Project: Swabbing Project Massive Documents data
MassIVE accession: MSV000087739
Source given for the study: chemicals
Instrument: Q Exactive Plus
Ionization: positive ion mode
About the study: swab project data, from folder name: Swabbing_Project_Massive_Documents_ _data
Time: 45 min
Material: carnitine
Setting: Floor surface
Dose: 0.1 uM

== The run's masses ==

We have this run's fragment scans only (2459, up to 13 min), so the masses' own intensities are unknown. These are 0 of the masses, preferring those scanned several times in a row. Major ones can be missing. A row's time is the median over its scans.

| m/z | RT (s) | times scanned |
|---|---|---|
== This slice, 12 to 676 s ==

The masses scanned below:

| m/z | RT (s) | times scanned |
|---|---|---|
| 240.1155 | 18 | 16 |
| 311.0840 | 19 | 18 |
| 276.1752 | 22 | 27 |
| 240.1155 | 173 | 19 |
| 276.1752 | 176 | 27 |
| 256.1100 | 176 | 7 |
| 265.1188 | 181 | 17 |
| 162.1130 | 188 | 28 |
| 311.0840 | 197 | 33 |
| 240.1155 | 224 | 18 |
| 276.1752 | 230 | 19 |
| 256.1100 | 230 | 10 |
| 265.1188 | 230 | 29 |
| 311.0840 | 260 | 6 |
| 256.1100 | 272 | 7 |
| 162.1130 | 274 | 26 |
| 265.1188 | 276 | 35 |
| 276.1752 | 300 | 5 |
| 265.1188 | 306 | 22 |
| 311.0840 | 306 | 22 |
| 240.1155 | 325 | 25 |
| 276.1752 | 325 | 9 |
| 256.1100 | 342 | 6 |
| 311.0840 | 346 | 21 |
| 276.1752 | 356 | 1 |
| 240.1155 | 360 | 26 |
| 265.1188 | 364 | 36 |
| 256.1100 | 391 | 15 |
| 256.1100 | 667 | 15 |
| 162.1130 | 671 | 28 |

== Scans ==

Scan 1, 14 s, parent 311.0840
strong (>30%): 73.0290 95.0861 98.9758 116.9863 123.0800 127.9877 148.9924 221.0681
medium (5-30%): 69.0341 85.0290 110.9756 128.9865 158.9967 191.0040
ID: Reads as metal adduct ion. Confidence 0.62.

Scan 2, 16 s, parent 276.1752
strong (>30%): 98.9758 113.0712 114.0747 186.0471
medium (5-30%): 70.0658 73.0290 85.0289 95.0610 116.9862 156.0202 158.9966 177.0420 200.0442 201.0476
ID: Reads as inorganic or metal-containing ion. A better scan would help confirm this. Confidence 0.78.

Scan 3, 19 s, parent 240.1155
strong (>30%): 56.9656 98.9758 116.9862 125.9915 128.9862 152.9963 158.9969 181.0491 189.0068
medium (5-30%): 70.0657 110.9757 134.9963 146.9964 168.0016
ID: Reads as metal adduct ion. Confidence 0.70.

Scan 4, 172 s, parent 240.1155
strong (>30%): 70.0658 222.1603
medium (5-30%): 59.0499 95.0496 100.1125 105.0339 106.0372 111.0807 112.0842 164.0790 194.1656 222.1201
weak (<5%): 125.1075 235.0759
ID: Small ions: 100.1125 C6H14N+, 70.0658 C4H8N+, 59.0499 C3H7O+. Possible markers: 70.0658 (proline immonium).

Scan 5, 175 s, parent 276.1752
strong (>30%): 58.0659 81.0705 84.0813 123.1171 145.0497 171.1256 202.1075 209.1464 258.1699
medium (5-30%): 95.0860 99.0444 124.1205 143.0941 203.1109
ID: Ranked ion formulas (unconfirmed): C20H22N+ 0.58. If right, neutral C20H21N, [M+H]+. If C20H22N+: assigned product ions: 123.1171 C9H15+, 95.0860 C7H11+, 84.0813 C5H10N+, 81.0705 C6H9+, 58.0659 C3H8N+.

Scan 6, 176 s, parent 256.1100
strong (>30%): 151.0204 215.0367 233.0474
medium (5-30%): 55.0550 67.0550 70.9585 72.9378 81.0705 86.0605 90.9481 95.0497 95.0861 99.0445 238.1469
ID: Likely iron adduct ion: FeC10H25O2Na+. Confidence 0.64.

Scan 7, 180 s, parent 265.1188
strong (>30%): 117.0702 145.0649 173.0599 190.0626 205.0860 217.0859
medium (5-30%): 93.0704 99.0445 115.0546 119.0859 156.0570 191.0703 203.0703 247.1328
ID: Ion C13H17N2O4+, likely [M+H]+ of C13H16N2O4; structure open. Confidence 0.74.
Assigned peaks:
  93.0704 C7H9+
  99.0445 C5H7O2+
  115.0546 C9H7+
  117.0702 C9H9+
  119.0859 C9H11+
  145.0649 C10H9O+
  156.0570 C11H8O+•
  173.0599 C11H9O2+ (loss of C2H8N2O2)
  190.0626 C11H10O3+•
  191.0703 C11H11O3+ (loss of C2H6N2O)
  203.0703 C12H11O3+ (loss of CH6N2O)
  205.0860 C12H13O3+ (loss of CH4N2O)

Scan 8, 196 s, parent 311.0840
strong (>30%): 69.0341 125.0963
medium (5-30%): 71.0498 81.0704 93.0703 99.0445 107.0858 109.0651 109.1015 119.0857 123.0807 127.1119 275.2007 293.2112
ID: Ranked ion formulas (unconfirmed): C18H16O3P+ 0.54; C19H16ClO2+ 0.14. If right, neutral C18H15O3P, [M+H]+. If C18H16O3P+: peaks explained: 119.0857 C9H11+, 107.0858 C8H11+, 93.0703 C7H9+, 81.0704 C6H9+.

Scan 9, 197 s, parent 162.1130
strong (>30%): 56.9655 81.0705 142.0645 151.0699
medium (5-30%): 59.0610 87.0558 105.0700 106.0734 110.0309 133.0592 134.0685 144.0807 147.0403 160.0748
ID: Best ion formula, uncertain: C7H16NO3+. Much of the strong signal is not assigned to this ion.

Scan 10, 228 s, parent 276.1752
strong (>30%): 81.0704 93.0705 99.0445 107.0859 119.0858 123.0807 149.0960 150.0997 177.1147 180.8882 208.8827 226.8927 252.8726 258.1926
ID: Best ion formula, uncertain: C20H22N+. This spectrum alone may not be enough to confirm it. Much of the strong signal is not assigned to this ion.

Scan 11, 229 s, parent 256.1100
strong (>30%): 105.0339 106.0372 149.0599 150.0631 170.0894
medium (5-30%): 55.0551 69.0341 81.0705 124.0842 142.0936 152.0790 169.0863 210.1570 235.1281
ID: Small ions: 81.0705 C6H9+, 69.0341 C4H5O+, 55.0551 C4H7+.

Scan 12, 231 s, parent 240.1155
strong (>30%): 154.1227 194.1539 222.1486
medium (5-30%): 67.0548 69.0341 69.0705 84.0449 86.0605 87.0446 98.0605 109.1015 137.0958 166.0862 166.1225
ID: Small ions: 109.1015 C8H13+, 86.0605 C4H8NO+, 84.0449 C4H6NO+, 69.0705 C5H9+, 69.0341 C4H5O+, 67.0548 C5H7+. Possible markers: 84.0449 (glutamate or glutamine fragment).

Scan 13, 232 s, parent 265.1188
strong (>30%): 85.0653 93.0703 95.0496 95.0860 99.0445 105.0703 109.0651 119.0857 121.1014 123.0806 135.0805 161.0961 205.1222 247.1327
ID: Likely Phenylacetylglutamine, NC(=O)CCC(NC(=O)Cc1ccccc1)C(=O)O (C13H16N2O4, [M+H]+). Confidence 0.75. Likely class: Carboxylic acids and derivatives. A better scan would help confirm this.
Assigned peaks:
  85.0653 C5H9O+
  93.0703 C7H9+ from *Cc1ccccc1
  95.0496 C6H7O+
  95.0860 C7H11+
  99.0445 C5H7O2+
  105.0703 C8H9+
  109.0651 C7H9O+
  119.0857 C9H11+
  135.0805 C9H11O+
  161.0961 C11H13O+
Chance of each structure for C13H16N2O4 [M+H]+:
  Phenylacetylglutamine, NC(=O)CCC(NC(=O)Cc1ccccc1)C(=O)O 0.75
  2-amino-5-oxo-5-[(2-phenylacetyl)amino]pentanoic acid, NC(CCC(=O)NC(=O)Cc1ccccc1)C(=O)O 0.03
  none of these 0.22

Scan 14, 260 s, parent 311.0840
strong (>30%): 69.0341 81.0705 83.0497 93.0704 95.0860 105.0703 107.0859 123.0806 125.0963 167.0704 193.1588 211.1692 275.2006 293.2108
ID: [M+H]+ of C12H14N4O4S; a weak lead is Sulfadimethoxine, COc1cc(NS(=O)(=O)c2ccc(N)cc2)nc(OC)n1 or something close to it. A better scan would help confirm this. Confidence 0.60.
Assigned peaks:
  69.0341 C4H5O+
  81.0705 C6H9+
  83.0497 C5H7O+
  93.0704 C7H9+
  95.0860 C7H11+
  105.0703 C8H9+
  107.0859 C8H11+
  125.0963 C8H13O+
  167.0704 C9H11O3+
Chance of each structure for C12H14N4O4S [M+H]+:
  Sulfadimethoxine, COc1cc(NS(=O)(=O)c2ccc(N)cc2)nc(OC)n1 0.27
  Sulfadoxine, COc1ncnc(NS(=O)(=O)c2ccc(N)cc2)c1OC 0.06
  sulphamoprine, COc1cc(OC)nc(NS(=O)(=O)c2ccc(N)cc2)n1 0.04
  none of these 0.63

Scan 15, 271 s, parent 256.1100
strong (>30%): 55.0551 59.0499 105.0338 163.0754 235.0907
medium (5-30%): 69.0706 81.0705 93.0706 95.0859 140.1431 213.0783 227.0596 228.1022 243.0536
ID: Best ion formula, uncertain: C13H19ClNO2+. A better scan would help confirm this. Confidence 0.72.
Assigned peaks:
  55.0551 C4H7+
  59.0499 C3H7O+
  69.0706 C5H9+
  81.0705 C6H9+
  93.0706 C7H9+
  95.0859 C7H11+
  105.0338 C7H5O+
  140.1431 C9H18N+
  163.0754 C10H11O2+ (loss of C3H8ClN)

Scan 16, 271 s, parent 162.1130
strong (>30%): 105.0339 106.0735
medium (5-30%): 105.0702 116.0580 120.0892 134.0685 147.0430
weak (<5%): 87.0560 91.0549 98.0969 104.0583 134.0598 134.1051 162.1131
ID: Ion formula C7H16NO3+; adduct and structure open. A better scan would help confirm this. Much of the strong signal is not assigned to this ion.

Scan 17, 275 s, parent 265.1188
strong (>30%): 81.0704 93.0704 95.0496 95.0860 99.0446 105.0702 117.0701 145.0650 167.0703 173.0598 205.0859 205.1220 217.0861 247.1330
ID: Best ion formula, uncertain: C13H17N2O4+. Confidence 0.60.
Assigned peaks:
  81.0704 C6H9+
  93.0704 C7H9+
  95.0496 C6H7O+
  95.0860 C7H11+
  99.0446 C5H7O2+
  105.0702 C8H9+
  117.0701 C9H9+
  145.0650 C10H9O+
  167.0703 C9H11O3+ (loss of C4H6N2O)
  173.0598 C11H9O2+ (loss of C2H8N2O2)
  205.0859 C12H13O3+ (loss of CH4N2O)

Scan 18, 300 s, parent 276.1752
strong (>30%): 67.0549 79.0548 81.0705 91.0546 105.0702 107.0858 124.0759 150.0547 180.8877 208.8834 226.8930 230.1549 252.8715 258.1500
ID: Best ion formula, uncertain: C20H22N+. A better scan would help confirm this.

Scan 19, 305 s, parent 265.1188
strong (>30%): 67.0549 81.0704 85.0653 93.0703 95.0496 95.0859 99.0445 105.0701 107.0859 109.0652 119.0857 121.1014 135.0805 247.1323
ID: Likely Phenylacetylglutamine, NC(=O)CCC(NC(=O)Cc1ccccc1)C(=O)O (C13H16N2O4, [M+H]+). A better scan would help confirm this. Confidence 0.75.
Assigned peaks:
  67.0549 C5H7+
  81.0704 C6H9+
  85.0653 C5H9O+
  93.0703 C7H9+ from *Cc1ccccc1
  95.0496 C6H7O+
  95.0859 C7H11+
  99.0445 C5H7O2+
  105.0701 C8H9+
  107.0859 C8H11+
  109.0652 C7H9O+
  119.0857 C9H11+
  135.0805 C9H11O+
Chance of each structure for C13H16N2O4 [M+H]+:
  Phenylacetylglutamine, NC(=O)CCC(NC(=O)Cc1ccccc1)C(=O)O 0.75
  none of these 0.25

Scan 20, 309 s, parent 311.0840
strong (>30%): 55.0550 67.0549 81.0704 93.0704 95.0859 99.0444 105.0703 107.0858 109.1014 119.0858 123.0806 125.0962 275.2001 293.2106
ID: Small ions: 119.0858 C9H11+, 109.1014 C8H13+, 107.0858 C8H11+, 105.0703 C8H9+, 95.0859 C7H11+, 93.0704 C7H9+, 81.0704 C6H9+, 67.0549 C5H7+, 55.0550 C4H7+.

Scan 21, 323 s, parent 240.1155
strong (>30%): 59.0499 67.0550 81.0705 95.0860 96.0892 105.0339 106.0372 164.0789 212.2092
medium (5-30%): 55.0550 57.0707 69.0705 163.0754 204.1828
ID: Best ion formula, uncertain: C13H19ClNO+. Confidence 0.68. Likely class: Benzene and substituted derivatives. A better scan would help confirm this.
Assigned peaks:
  55.0550 C4H7+
  57.0707 C4H9+
  59.0499 C3H7O+
  67.0550 C5H7+
  69.0705 C5H9+
  81.0705 C6H9+
  95.0860 C7H11+
  105.0339 C7H5O+

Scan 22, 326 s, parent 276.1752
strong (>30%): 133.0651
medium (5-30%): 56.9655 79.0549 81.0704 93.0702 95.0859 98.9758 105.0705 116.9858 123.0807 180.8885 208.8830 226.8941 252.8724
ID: Best ion formula, uncertain: C20H22N+. A better scan would help confirm this. Much of the strong signal is not assigned to this ion.

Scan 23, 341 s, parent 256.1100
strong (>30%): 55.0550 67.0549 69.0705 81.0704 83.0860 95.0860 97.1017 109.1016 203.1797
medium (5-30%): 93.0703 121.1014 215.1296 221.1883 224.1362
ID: Small ions: 109.1016 C8H13+, 97.1017 C7H13+, 95.0860 C7H11+, 93.0703 C7H9+, 83.0860 C6H11+, 81.0704 C6H9+, 69.0705 C5H9+, 67.0549 C5H7+, 55.0550 C4H7+. Ranked ion formulas (unconfirmed): C13H19ClNO2+ 0.10.

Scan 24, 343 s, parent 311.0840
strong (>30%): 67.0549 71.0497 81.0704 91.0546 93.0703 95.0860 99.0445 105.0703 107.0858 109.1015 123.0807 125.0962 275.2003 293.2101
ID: Small ions: 109.1015 C8H13+, 107.0858 C8H11+, 105.0703 C8H9+, 95.0860 C7H11+, 93.0703 C7H9+, 91.0546 C7H7+, 81.0704 C6H9+, 71.0497 C4H7O+, 67.0549 C5H7+. Possible markers: 91.0546 (benzyl or tropylium).

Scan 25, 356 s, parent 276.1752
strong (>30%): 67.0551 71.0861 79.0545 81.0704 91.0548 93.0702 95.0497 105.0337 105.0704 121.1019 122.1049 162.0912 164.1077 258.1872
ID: Ion formula C20H22N+; adduct and structure open. A better scan would help confirm this.

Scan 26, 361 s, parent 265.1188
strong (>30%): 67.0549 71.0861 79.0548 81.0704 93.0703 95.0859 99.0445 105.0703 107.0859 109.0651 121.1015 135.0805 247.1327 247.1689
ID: Best ion formula, uncertain: C13H17N2O4+. A better scan would help confirm this. Confidence 0.85.
Assigned peaks:
  67.0549 C5H7+
  71.0861 C5H11+
  79.0548 C6H7+
  81.0704 C6H9+
  93.0703 C7H9+
  95.0859 C7H11+
  99.0445 C5H7O2+
  105.0703 C8H9+
  107.0859 C8H11+
  109.0651 C7H9O+
  135.0805 C9H11O+
Chance of each structure for C13H16N2O4 [M+H]+:
  Phenylacetylglutamine, NC(=O)CCC(NC(=O)Cc1ccccc1)C(=O)O 0.18
  none of these 0.82

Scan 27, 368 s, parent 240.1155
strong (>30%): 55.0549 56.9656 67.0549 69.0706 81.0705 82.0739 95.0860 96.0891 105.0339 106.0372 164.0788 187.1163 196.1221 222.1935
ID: Small ions: 95.0860 C7H11+, 81.0705 C6H9+, 69.0706 C5H9+, 67.0549 C5H7+, 55.0549 C4H7+.

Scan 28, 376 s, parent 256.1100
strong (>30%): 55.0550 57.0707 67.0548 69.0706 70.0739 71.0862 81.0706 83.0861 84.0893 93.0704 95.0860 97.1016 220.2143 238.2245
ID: Best ion formula, uncertain: C13H19ClNO2+. A better scan would help confirm this. Confidence 0.75.
Assigned peaks:
  55.0550 C4H7+
  57.0707 C4H9+
  67.0548 C5H7+
  69.0706 C5H9+
  71.0862 C5H11+
  81.0706 C6H9+
  83.0861 C6H11+
  93.0704 C7H9+
  95.0860 C7H11+
  97.1016 C7H13+

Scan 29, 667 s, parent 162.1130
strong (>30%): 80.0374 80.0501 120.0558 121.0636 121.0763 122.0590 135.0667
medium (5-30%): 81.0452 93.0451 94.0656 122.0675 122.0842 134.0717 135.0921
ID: Ion formula C7H16NO3+; adduct and structure open. A better scan would help confirm this. Much of the strong signal is not assigned to this ion.

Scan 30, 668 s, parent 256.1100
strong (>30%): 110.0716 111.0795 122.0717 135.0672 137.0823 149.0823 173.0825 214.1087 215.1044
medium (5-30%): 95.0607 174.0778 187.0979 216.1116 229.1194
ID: Small ions: 95.0607 C5H7N2+.

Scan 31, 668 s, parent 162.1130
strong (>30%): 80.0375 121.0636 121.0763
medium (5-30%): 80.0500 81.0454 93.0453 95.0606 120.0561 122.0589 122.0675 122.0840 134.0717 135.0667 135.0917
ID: Ion formula C7H16NO3+; adduct and structure open. A better scan would help confirm this. Much of the strong signal is not assigned to this ion.

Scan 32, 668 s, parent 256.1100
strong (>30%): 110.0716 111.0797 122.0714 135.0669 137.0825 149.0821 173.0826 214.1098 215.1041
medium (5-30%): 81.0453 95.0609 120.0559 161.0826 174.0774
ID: Small ions: 95.0609 C5H7N2+, 81.0453 C4H5N2+.

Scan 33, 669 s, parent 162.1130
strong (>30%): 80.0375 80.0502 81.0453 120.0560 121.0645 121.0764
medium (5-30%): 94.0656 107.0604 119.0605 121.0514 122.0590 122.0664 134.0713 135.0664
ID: Ion formula C7H16NO3+; adduct and structure open. A better scan would help confirm this. Much of the strong signal is not assigned to this ion.

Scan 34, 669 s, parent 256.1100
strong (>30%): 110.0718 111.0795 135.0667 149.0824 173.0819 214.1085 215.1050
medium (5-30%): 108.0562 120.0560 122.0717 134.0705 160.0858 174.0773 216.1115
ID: Likely magnesium adduct ion: MgC18H16+. Confidence 0.51.

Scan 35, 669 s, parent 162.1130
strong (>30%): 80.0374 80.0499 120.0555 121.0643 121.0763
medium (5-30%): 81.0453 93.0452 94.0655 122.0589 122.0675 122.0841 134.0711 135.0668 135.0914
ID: Ion formula C7H16NO3+; adduct and structure open. A better scan would help confirm this. Much of the strong signal is not assigned to this ion.

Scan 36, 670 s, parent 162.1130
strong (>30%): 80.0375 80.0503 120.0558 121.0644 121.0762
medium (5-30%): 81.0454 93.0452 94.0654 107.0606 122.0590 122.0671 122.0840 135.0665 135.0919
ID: Ion formula C7H16NO3+; adduct and structure open. A better scan would help confirm this. Much of the strong signal is not assigned to this ion.

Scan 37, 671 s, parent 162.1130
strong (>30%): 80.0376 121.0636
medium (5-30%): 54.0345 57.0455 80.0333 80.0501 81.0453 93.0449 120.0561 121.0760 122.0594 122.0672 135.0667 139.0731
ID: Ion formula C7H16NO3+; adduct and structure open. A better scan would help confirm this. Much of the strong signal is not assigned to this ion.

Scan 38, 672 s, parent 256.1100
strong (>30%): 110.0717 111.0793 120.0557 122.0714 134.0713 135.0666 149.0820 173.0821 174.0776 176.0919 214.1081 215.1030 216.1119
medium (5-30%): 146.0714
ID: Likely magnesium adduct ion: MgC18H16+. Confidence 0.51.

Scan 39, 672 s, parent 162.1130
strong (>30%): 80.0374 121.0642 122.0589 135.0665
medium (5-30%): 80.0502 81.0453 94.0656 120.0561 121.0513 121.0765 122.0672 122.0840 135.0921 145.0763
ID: Ion formula C7H16NO3+; adduct and structure open. A better scan would help confirm this. Much of the strong signal is not assigned to this ion.

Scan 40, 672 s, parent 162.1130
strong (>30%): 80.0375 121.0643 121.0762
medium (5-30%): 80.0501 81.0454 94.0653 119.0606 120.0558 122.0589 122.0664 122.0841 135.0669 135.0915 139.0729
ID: Ion formula C7H16NO3+; adduct and structure open. A better scan would help confirm this. Much of the strong signal is not assigned to this ion.

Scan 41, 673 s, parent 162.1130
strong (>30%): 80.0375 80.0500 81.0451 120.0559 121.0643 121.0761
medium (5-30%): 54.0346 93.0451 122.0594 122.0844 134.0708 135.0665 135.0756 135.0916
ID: Ion formula C7H16NO3+; adduct and structure open. A better scan would help confirm this. Much of the strong signal is not assigned to this ion.

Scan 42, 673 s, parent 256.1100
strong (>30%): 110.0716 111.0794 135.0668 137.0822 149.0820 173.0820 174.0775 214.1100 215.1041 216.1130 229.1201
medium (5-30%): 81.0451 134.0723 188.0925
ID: Small ions: 81.0451 C4H5N2+.

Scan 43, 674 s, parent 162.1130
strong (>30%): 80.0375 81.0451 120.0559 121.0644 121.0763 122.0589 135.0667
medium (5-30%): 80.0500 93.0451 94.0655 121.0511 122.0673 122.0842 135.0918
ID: Ion formula C7H16NO3+; adduct and structure open. A better scan would help confirm this. Much of the strong signal is not assigned to this ion.

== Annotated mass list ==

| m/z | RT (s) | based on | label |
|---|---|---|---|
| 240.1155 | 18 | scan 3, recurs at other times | probably a metal adduct ion (perhaps background, or a peak's tail) |
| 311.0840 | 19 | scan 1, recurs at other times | probably a metal adduct ion (perhaps background, or a peak's tail) |
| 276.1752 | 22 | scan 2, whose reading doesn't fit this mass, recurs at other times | unassigned (perhaps background, or a peak's tail) |
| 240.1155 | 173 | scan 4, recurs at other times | unassigned (perhaps background, or a peak's tail) |
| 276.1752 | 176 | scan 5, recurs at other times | unassigned (perhaps background, or a peak's tail) |
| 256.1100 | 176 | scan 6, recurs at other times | probably an iron adduct ion (perhaps background, or a peak's tail) |
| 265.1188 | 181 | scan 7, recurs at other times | probably C13H16N2O4 [M+H]+ (perhaps background, or a peak's tail) |
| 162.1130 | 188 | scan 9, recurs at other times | tentatively C7H16NO3+ (the spectrum may be mixed) (perhaps background, or a peak's tail) |
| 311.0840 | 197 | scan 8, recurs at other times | unassigned (perhaps background, or a peak's tail) |
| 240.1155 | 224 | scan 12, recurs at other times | unassigned (perhaps background, or a peak's tail) |
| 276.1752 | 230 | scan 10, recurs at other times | tentatively C20H22N+ (the spectrum may be mixed) (perhaps background, or a peak's tail) |
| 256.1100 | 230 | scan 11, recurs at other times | unassigned (perhaps background, or a peak's tail) |
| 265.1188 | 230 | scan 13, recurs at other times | likely Phenylacetylglutamine, C13H16N2O4 [M+H]+ (perhaps background, or a peak's tail) |
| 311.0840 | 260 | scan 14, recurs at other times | tentatively Sulfadimethoxine or an isomer, C12H14N4O4S [M+H]+, often an added standard (perhaps background, or a peak's tail) |
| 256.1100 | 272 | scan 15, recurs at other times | tentatively C13H19ClNO2+ (perhaps background, or a peak's tail) |
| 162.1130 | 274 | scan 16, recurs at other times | probably C7H16NO3+ (the spectrum may be mixed) (perhaps background, or a peak's tail) |
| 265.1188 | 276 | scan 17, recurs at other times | tentatively C13H17N2O4+ (perhaps background, or a peak's tail) |
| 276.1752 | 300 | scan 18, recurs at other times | tentatively C20H22N+ (perhaps background, or a peak's tail) |
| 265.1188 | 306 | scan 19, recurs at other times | likely Phenylacetylglutamine, C13H16N2O4 [M+H]+ (perhaps background, or a peak's tail) |
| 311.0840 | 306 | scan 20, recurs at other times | unassigned (perhaps background, or a peak's tail) |
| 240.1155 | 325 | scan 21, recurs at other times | tentatively C13H19ClNO+ (perhaps background, or a peak's tail) |
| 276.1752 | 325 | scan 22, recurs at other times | tentatively C20H22N+ (the spectrum may be mixed) (perhaps background, or a peak's tail) |
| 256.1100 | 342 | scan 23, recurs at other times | unassigned (perhaps background, or a peak's tail) |
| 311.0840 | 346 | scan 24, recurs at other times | unassigned (perhaps background, or a peak's tail) |
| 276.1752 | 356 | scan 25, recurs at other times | probably C20H22N+ (perhaps background, or a peak's tail) |
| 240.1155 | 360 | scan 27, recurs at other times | unassigned (perhaps background, or a peak's tail) |
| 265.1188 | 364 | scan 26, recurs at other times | tentatively C13H17N2O4+ (perhaps background, or a peak's tail) |
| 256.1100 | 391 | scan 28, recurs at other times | tentatively C13H19ClNO2+ (perhaps background, or a peak's tail) |
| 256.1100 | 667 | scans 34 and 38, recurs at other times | probably a magnesium adduct ion (perhaps background, or a peak's tail) |
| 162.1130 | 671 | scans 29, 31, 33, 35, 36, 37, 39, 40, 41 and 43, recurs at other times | probably C7H16NO3+ (the spectrum may be mixed) (perhaps background, or a peak's tail) |